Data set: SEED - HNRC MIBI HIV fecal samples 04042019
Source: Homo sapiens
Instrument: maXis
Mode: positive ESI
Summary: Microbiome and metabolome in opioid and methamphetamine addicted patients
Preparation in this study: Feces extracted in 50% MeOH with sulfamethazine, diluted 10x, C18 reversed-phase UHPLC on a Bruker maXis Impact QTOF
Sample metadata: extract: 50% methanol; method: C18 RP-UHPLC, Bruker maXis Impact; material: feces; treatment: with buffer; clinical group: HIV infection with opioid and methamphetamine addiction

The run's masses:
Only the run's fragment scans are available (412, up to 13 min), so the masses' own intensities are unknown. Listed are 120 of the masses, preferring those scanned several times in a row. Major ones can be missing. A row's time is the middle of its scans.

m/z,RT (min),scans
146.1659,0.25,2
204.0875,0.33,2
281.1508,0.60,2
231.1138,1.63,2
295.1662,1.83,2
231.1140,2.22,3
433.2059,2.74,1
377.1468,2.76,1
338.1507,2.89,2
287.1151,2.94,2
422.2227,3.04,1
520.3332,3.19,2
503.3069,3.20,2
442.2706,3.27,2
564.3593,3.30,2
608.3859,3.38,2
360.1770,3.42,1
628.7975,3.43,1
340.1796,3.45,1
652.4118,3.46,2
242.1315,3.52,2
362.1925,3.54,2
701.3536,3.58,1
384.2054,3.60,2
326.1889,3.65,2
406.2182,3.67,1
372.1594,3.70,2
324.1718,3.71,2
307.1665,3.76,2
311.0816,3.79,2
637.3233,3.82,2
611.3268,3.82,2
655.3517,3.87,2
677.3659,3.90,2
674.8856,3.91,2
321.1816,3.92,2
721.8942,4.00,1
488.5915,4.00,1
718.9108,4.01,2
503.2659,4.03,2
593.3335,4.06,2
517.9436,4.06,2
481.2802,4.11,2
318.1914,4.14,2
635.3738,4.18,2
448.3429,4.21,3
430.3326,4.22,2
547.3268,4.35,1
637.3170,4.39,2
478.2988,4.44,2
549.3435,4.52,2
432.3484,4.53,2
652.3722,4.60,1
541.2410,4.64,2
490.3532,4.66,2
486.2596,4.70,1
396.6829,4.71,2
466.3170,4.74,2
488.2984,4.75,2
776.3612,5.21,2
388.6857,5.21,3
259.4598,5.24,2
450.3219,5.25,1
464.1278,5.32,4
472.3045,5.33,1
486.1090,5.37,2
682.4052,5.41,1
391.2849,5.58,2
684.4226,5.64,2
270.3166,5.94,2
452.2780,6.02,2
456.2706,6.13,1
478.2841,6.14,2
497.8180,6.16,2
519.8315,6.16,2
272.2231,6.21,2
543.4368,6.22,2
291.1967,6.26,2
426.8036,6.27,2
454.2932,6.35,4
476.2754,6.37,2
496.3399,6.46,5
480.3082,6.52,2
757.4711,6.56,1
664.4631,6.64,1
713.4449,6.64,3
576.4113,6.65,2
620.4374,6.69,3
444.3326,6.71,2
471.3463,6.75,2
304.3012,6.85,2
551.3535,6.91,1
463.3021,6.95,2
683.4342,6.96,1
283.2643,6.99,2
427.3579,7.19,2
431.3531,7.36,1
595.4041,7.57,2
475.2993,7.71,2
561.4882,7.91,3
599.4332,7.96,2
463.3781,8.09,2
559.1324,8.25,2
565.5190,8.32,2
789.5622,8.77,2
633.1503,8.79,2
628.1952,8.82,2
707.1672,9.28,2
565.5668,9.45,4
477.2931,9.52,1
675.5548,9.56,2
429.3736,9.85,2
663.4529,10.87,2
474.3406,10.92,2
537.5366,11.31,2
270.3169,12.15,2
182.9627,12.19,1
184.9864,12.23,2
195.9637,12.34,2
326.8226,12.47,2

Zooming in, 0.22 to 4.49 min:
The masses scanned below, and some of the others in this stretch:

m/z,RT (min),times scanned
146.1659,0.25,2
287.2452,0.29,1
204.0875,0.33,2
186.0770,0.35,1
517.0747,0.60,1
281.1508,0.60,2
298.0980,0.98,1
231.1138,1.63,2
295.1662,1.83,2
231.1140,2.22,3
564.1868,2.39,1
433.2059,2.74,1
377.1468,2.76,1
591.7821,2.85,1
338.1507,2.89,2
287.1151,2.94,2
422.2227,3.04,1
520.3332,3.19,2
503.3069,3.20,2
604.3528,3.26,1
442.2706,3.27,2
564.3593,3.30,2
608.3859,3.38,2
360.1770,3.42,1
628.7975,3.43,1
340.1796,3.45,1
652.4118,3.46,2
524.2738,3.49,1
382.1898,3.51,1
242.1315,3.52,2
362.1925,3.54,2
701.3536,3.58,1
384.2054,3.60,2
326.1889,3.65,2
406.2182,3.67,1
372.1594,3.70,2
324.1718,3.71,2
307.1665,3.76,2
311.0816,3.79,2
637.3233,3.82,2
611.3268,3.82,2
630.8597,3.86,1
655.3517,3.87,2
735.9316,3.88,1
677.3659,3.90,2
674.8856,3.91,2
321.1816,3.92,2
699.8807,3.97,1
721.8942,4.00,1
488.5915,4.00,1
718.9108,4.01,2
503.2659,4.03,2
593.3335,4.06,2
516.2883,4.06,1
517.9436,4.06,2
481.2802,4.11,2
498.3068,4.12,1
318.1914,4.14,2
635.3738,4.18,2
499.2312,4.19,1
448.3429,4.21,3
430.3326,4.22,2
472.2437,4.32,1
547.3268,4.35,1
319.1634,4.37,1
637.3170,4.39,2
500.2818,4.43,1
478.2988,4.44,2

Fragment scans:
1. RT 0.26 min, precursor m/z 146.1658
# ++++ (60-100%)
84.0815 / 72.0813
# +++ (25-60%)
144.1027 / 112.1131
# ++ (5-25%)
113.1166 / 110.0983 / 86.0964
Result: [M+H]+ of C7H19N3: spermidine, NCCCCNCCCN. Much of the strong signal is not assigned to this ion.

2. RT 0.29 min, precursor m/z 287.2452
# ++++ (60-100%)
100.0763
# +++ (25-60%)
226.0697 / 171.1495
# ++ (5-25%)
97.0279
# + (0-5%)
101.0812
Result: Ion C14H31N4O2+, likely [M+H]+ of C14H30N4O2; structure open. Class: Carboxylic acids and derivatives.
Ranked candidates for C14H30N4O2 [M+H]+:
N1,N12-Diacetylspermine, CC(=O)NCCCNCCCCNCCCNC(C)=O: 0.33
CC(=O)NCCCNCCCCN(CCCN)C(C)=O: 0.04
something else: 0.63
Assigned peaks:
100.0763 = C5H10NO+
171.1495 = C9H19N2O+

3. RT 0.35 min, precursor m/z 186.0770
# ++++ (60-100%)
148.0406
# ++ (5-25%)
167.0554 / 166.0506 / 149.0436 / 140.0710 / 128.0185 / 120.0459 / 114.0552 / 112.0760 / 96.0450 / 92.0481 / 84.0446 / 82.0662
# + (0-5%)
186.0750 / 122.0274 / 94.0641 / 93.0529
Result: Best ion formula, uncertain: C8H12NO4+.

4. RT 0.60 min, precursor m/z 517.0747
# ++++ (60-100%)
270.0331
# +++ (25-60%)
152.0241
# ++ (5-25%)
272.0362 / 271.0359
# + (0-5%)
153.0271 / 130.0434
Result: Best ion formula, uncertain: C16H20F2N6NaO6S2+. Class: Nucleoside and nucleotide analogues.

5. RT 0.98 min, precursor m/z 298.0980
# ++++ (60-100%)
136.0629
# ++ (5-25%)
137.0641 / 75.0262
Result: Ion C11H16N5O3S+, likely [M+H]+ of C11H15N5O3S; structure open.
Ranked candidates for C11H15N5O3S [M+H]+:
5'-methylthioadenosine, CSCC1OC(n2cnc3c(N)ncnc32)C(O)C1O: 0.32
CSC1C(O)C(CO)OC1n1cnc2c(N)ncnc21: 0.06
something else: 0.62
Assigned peaks:
75.0262 = C3H7S+
136.0629 = C5H6N5+

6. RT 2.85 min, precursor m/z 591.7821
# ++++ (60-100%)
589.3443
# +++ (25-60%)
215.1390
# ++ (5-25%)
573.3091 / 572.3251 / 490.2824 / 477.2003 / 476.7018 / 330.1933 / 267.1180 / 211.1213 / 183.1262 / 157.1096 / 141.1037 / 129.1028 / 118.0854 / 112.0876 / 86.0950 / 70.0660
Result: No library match. Formula: undetermined. By mass alone: 70.0660 C4H8N+.

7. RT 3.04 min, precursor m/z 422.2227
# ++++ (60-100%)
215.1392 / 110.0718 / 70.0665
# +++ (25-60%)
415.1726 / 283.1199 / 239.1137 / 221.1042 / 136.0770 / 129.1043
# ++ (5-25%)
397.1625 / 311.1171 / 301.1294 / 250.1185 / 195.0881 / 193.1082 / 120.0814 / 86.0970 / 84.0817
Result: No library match. Formula: undetermined. By mass alone: 120.0814 C8H10N+, 86.0970 C5H12N+, 84.0817 C5H10N+, 70.0665 C4H8N+. Often a marker: 120.0814 (phenylalanine immonium), 86.0970 (leucine or isoleucine immonium), 70.0665 (proline immonium); isomers are possible.

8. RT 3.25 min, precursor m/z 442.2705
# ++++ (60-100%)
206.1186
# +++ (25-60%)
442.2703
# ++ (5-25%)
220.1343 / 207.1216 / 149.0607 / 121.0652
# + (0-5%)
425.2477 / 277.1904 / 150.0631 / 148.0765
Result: Ion C25H36N3O4+, likely [M+H]+ of C25H35N3O4; structure open.
Ranked candidates for C25H35N3O4 [M+H]+:
O=C(CCc1ccccc1O)NCCCCNCCCNC(=O)CCc1ccccc1O (in silico): 0.14
something else: 0.86
Assigned peaks:
121.0652 = C8H9O+
149.0607 = C9H9O2+
206.1186 = C12H16NO2+
220.1343 = C13H18NO2+
442.2703 = C25H36N3O4+ precursor

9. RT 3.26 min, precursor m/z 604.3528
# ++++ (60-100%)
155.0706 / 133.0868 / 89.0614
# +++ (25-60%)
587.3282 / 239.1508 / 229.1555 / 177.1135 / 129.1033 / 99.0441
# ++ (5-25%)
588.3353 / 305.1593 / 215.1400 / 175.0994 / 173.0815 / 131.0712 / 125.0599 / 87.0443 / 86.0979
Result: The ion is C26H54NO14+.
Assigned peaks:
87.0443 = C4H7O2+
89.0614 = C4H9O2+
99.0441 = C5H7O2+
125.0599 = C7H9O2+
131.0712 = C6H11O3+
133.0868 = C6H13O3+
155.0706 = C8H11O3+
173.0815 = C8H13O4+
177.1135 = C8H17O4+
239.1508 = C10H23O6+
305.1593 = C14H25O7+
587.3282 = C26H51O14+ loss of NH3

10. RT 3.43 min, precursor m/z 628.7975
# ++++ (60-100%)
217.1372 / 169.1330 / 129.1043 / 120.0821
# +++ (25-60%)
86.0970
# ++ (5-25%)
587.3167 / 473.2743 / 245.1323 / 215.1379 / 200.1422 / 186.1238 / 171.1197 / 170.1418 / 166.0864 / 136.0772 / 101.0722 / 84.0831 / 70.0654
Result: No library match. Formula: undetermined. By mass alone: 136.0772 C8H10NO+, 129.1043 C6H13N2O+, 120.0821 C8H10N+, 101.0722 C4H9N2O+, 86.0970 C5H12N+, 70.0654 C4H8N+. Often a marker: 136.0772 (tyrosine immonium), 120.0821 (phenylalanine immonium), 86.0970 (leucine or isoleucine immonium); isomers are possible.

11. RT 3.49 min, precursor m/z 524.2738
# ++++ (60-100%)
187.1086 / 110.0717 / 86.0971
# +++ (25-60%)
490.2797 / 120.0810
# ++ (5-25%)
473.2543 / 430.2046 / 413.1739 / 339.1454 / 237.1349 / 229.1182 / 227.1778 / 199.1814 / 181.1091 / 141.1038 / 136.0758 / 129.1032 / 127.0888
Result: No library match. Formula: undetermined. By mass alone: 141.1038 C7H13N2O+, 86.0971 C5H12N+. Often a marker: 86.0971 (leucine or isoleucine immonium); isomers are possible.

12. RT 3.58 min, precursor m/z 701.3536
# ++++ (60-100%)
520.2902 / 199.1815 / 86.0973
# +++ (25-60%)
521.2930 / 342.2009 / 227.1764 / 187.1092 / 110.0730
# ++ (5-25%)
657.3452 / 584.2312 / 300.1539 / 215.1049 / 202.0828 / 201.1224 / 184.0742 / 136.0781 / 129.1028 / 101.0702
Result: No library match. Formula: undetermined. By mass alone: 86.0973 C5H12N+.

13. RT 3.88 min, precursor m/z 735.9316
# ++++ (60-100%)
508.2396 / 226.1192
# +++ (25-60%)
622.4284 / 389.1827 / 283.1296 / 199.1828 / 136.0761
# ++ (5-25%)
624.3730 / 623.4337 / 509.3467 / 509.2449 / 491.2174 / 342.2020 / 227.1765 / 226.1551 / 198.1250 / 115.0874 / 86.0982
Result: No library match. Formula: undetermined. By mass alone: 115.0874 C5H11N2O+, 86.0982 C5H12N+. Often a marker: 86.0982 (leucine or isoleucine immonium); isomers are possible.

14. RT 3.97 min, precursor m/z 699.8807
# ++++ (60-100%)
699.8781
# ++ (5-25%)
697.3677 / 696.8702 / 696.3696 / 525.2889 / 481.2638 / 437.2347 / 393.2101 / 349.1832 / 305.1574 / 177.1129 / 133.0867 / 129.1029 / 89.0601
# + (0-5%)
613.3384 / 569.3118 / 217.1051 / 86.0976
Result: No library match. Formula: undetermined. By mass alone: 89.0601 C4H9O2+, 86.0976 C5H12N+. Often a marker: 89.0601 (polyethylene glycol unit), 86.0976 (leucine or isoleucine immonium); isomers are possible.

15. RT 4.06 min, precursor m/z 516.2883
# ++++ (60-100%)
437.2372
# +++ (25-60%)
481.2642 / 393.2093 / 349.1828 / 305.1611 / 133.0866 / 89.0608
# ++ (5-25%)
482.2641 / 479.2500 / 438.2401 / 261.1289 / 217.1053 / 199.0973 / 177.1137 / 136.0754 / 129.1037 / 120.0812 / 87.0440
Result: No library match. Formula: undetermined. By mass alone: 129.1037 C6H13N2O+, 120.0812 C8H10N+, 89.0608 C4H9O2+, 87.0440 C4H7O2+. Often a marker: 89.0608 (polyethylene glycol unit); isomers are possible.

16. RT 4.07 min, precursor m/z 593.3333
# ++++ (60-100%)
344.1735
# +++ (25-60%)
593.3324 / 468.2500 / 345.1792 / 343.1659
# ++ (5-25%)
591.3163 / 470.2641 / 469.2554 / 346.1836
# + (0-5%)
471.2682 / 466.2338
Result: Ion C33H45N4O6+, likely [M+H]+ of C33H44N4O6; structure open. Class: Tetrapyrroles and derivatives.
Ranked candidates for C33H44N4O6 [M+H]+:
CCC1=C(C)C(=O)NC1CC1=NC(=Cc2[nH]c(CC3NC(=O)C(CC)C3C)c(C)c2CCC(=O)O)C(CCC(=O)O)=C1C (in silico): 0.12
CCC=C(C)C(Cc1[nH]c(C=C2N=C(CC3NC(=O)C(C)=C3CC)C(C)=C2CCC(=O)O)c(CCC(=O)O)c1C)NC=O: 0.04
something else: 0.84
Assigned peaks:
468.2500 = C26H34N3O5+
470.2641 = C26H36N3O5+
593.3324 = C33H45N4O6+ precursor

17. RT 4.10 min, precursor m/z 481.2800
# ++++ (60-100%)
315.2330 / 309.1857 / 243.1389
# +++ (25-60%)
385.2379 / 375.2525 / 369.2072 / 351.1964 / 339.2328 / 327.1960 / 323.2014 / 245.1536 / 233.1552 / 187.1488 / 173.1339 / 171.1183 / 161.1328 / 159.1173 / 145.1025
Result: Best ion formula, uncertain: C26H41O8+.
Assigned peaks:
145.1025 = C11H13+
159.1173 = C12H15+
161.1328 = C12H17+
171.1183 = C13H15+
173.1339 = C13H17+
187.1488 = C14H19+
233.1552 = C15H21O2+
243.1389 = C16H19O2+
245.1536 = C16H21O2+
315.2330 = C21H31O2+
339.2328 = C23H31O2+
351.1964 = C23H27O3+
369.2072 = C23H29O4+
375.2525 = C23H35O4+
385.2379 = C24H33O4+

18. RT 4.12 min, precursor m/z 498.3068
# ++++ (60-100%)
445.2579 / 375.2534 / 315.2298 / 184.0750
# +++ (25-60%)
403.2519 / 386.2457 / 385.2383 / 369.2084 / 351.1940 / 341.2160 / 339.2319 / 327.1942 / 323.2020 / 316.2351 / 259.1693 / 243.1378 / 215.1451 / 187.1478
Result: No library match. Formula: undetermined.

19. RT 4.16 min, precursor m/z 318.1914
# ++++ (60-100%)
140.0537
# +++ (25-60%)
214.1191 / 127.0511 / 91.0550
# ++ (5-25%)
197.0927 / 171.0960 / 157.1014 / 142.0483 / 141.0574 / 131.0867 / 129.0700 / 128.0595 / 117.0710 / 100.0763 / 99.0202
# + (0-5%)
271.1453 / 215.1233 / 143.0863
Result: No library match. Formula: undetermined. By mass alone: 131.0867 C10H11+, 117.0710 C9H9+, 91.0550 C7H7+. Often a marker: 91.0550 (benzyl or tropylium); isomers are possible.

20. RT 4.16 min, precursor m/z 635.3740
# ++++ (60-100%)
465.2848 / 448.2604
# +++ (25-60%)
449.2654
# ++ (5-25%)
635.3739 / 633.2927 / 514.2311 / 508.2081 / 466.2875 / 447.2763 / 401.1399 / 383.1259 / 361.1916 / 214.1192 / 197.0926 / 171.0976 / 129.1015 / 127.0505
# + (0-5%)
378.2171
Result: Likely CC(C)c1nc(CN(C)C(=O)NC(CCN2CCOCC2)C(=O)NC(CCC(N)Cc2ccccc2)Cc2ccccc2)cs1 (C35H50N6O3S, [M+H]+). Class: Carboxylic acids and derivatives.
Ranked candidates for C35H50N6O3S [M+H]+:
CC(C)c1nc(CN(C)C(=O)NC(CCN2CCOCC2)C(=O)NC(CCC(N)Cc2ccccc2)Cc2ccccc2)cs1: 0.75
something else: 0.25
Assigned peaks:
127.0505 = C5H7N2O2+
197.0926 = C9H13N2O3+
214.1192 = C9H16N3O3+
361.1916 = C23H25N2O2+
378.2171 = C23H28N3O2+
401.1399 = C18H21N6O3S+
448.2604 = C27H34N3O3+
635.3739 = C35H51N6O3S+ precursor

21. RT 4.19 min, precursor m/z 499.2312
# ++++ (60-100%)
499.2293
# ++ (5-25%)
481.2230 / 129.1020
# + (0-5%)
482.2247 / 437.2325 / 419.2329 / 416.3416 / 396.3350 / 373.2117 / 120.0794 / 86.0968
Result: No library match. Tentative formulas, best first: C23H35N2O10+ 0.11. Mass differences fit H2O to 481.2230. By mass alone: 86.0968 C5H12N+. Often a marker: 86.0968 (leucine or isoleucine immonium); isomers are possible.

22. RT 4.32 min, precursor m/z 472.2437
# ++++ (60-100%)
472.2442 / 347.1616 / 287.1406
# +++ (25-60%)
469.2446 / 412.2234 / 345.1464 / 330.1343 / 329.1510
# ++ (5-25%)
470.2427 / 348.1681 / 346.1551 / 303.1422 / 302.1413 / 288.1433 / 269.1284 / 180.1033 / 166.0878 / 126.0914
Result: Ion C25H34N3O6+, likely [M+H]+ of C25H33N3O6; structure open. Class: Tetrapyrroles and derivatives.
Assigned peaks:
126.0914 = C7H12NO+
166.0878 = C9H12NO2+
180.1033 = C10H14NO2+
269.1284 = C16H17N2O2+
287.1406 = C16H19N2O3+
302.1413 = C17H20NO4+
329.1510 = C18H21N2O4+
330.1343 = C18H20NO5+
345.1464 = C18H21N2O5+
347.1616 = C18H23N2O5+
412.2234 = C23H30N3O4+ loss of C2H4O2
472.2442 = C25H34N3O6+ precursor

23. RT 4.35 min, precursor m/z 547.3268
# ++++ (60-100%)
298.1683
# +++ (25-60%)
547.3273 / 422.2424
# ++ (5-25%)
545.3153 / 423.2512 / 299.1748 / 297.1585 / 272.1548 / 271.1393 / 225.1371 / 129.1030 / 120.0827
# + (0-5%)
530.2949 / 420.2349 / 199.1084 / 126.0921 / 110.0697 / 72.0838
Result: Best ion formula, uncertain: C32H43N4O4+. This scan alone may not settle the call.
Assigned peaks:
120.0827 = C8H10N+
126.0921 = C7H12NO+
129.1030 = C6H13N2O+
199.1084 = C9H15N2O3+
225.1371 = C10H17N4O2+
297.1585 = C13H21N4O4+
299.1748 = C13H23N4O4+
420.2349 = C30H30NO+
547.3273 = C32H43N4O4+ precursor

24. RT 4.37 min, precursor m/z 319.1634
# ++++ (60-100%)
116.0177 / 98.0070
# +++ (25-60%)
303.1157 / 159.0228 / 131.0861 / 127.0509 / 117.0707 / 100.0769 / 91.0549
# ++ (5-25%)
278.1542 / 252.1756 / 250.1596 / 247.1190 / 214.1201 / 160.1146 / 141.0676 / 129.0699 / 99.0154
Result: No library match. Formula: undetermined. By mass alone: 131.0861 C10H11+, 117.0707 C9H9+, 100.0769 C5H10NO+, 91.0549 C7H7+. Often a marker: 91.0549 (benzyl or tropylium); isomers are possible.

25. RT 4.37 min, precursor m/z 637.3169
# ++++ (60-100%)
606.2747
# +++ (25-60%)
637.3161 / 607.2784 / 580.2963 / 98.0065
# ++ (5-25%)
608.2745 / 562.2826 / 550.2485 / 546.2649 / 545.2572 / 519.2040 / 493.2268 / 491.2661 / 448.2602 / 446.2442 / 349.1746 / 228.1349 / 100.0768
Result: Likely CNC(=O)NC(CCN1CCOCC1)C(=O)NC(CCC(Cc1ccccc1)NC(=O)OCc1cncs1)Cc1ccccc1 (C33H44N6O5S, [M+H]+). Class: Carboxylic acids and derivatives.
Ranked candidates for C33H44N6O5S [M+H]+:
CNC(=O)NC(CCN1CCOCC1)C(=O)NC(CCC(Cc1ccccc1)NC(=O)OCc1cncs1)Cc1ccccc1: 0.79
something else: 0.21
Assigned peaks:
98.0065 = C4H4NS+ from *Cc1cncs1
100.0768 = C5H10NO+ methylene-morpholinium
228.1349 = C10H18N3O3+ from *C(=O)C(CCN1CCOCC1)NC(=O)NC
550.2485 = C29H36N5O4S+ loss of C4H9NO
580.2963 = C31H42N5O4S+ loss of C2H3NO
606.2747 = C32H40N5O5S+ loss of CH5N
637.3161 = C33H45N6O5S+ precursor

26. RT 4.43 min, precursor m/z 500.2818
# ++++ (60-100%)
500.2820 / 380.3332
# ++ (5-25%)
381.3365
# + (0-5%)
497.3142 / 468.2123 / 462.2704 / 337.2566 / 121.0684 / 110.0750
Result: Best ion formula, uncertain: C27H43NNaO4S+. This scan alone may not settle the call.
Assigned peaks:
121.0684 = C5H13OS+
380.3332 = C25H43NNa+
500.2820 = C27H43NNaO4S+ precursor

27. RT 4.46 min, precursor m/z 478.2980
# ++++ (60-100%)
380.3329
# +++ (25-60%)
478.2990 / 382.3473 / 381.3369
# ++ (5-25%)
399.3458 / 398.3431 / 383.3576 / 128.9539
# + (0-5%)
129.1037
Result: Best ion formula, uncertain: C27H44NO4S+. Class: Steroids and steroid derivatives.
Assigned peaks:
380.3329 = C27H42N+ loss of H2O4S
382.3473 = C27H44N+ loss of O4S
398.3431 = C27H44NO+ loss of SO3
478.2990 = C27H44NO4S+ precursor

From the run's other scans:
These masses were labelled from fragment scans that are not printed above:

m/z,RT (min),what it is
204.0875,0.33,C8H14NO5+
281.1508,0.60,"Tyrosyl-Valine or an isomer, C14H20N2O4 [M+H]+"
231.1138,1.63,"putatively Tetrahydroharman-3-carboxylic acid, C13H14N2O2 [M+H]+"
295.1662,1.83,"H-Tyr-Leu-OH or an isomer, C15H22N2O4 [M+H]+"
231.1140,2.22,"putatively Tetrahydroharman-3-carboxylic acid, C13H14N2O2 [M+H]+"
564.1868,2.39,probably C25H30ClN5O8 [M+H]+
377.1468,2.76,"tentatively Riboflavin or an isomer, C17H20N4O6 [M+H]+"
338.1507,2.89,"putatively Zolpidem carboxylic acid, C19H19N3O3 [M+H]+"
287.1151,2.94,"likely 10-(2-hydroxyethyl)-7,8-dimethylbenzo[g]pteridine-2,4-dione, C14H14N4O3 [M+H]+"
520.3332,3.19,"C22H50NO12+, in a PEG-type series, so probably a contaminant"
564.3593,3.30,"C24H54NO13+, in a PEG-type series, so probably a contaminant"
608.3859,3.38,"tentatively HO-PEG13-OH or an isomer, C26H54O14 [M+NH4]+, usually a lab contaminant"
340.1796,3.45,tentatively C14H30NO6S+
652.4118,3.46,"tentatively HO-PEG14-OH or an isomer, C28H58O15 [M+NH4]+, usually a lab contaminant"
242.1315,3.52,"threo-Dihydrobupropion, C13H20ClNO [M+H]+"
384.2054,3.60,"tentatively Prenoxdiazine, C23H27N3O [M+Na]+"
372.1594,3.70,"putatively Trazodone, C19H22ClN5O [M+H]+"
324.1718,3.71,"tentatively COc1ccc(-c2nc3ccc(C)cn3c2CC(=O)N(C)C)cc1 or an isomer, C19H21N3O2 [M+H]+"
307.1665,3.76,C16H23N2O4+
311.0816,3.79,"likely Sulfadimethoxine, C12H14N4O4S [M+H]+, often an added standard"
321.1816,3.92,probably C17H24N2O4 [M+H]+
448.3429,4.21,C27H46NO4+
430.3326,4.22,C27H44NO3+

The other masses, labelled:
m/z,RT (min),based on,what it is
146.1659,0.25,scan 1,"likely spermidine, C7H19N3 [M+H]+ (the spectrum may be mixed)"
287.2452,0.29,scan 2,probably C14H30N4O2 [M+H]+
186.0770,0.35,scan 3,tentatively C8H12NO4+
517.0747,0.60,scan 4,tentatively C16H20F2N6NaO6S2+
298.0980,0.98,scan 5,probably C11H15N5O3S [M+H]+
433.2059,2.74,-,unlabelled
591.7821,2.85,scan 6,unlabelled
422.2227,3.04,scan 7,unlabelled
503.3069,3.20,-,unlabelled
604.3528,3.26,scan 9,C26H54NO14+
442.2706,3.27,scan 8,probably C25H35N3O4 [M+H]+
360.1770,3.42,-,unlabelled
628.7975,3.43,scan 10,unlabelled
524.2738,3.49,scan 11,unlabelled
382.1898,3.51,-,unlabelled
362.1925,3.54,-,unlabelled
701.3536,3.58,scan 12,unlabelled
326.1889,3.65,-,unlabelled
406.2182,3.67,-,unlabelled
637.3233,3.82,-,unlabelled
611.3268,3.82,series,"likely a PEG-type polymer or detergent, one of a series 44.026 Da apart in neutral mass"
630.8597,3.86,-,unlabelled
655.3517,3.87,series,"likely a PEG-type polymer or detergent, one of a series 44.026 Da apart in neutral mass"
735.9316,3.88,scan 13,unlabelled
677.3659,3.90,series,"likely a PEG-type polymer or detergent, one of a series 44.026 Da apart in neutral mass"
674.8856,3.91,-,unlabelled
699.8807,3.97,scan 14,unlabelled
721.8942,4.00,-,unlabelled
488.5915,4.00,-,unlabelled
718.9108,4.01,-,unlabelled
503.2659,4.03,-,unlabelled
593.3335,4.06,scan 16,probably C33H44N4O6 [M+H]+
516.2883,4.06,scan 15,unlabelled
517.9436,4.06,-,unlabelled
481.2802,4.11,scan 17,tentatively C26H41O8+
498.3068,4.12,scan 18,unlabelled
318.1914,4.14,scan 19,unlabelled
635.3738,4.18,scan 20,"likely CC(C)c1nc(CN(C)C(=O)NC(CCN2CCOCC2)C(=O)NC(CCC(N)Cc2ccccc2)Cc2ccccc2)cs1, C35H50N6O3S [M+H]+"
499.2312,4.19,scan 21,unlabelled
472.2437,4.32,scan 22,probably C25H33N3O6 [M+H]+
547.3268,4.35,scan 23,tentatively C32H43N4O4+
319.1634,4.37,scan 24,unlabelled
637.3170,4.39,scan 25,"likely CNC(=O)NC(CCN1CCOCC1)C(=O)NC(CCC(Cc1ccccc1)NC(=O)OCc1cncs1)Cc1ccccc1, C33H44N6O5S [M+H]+"
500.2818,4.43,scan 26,tentatively C27H43NNaO4S+
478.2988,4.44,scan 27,tentatively C27H44NO4S+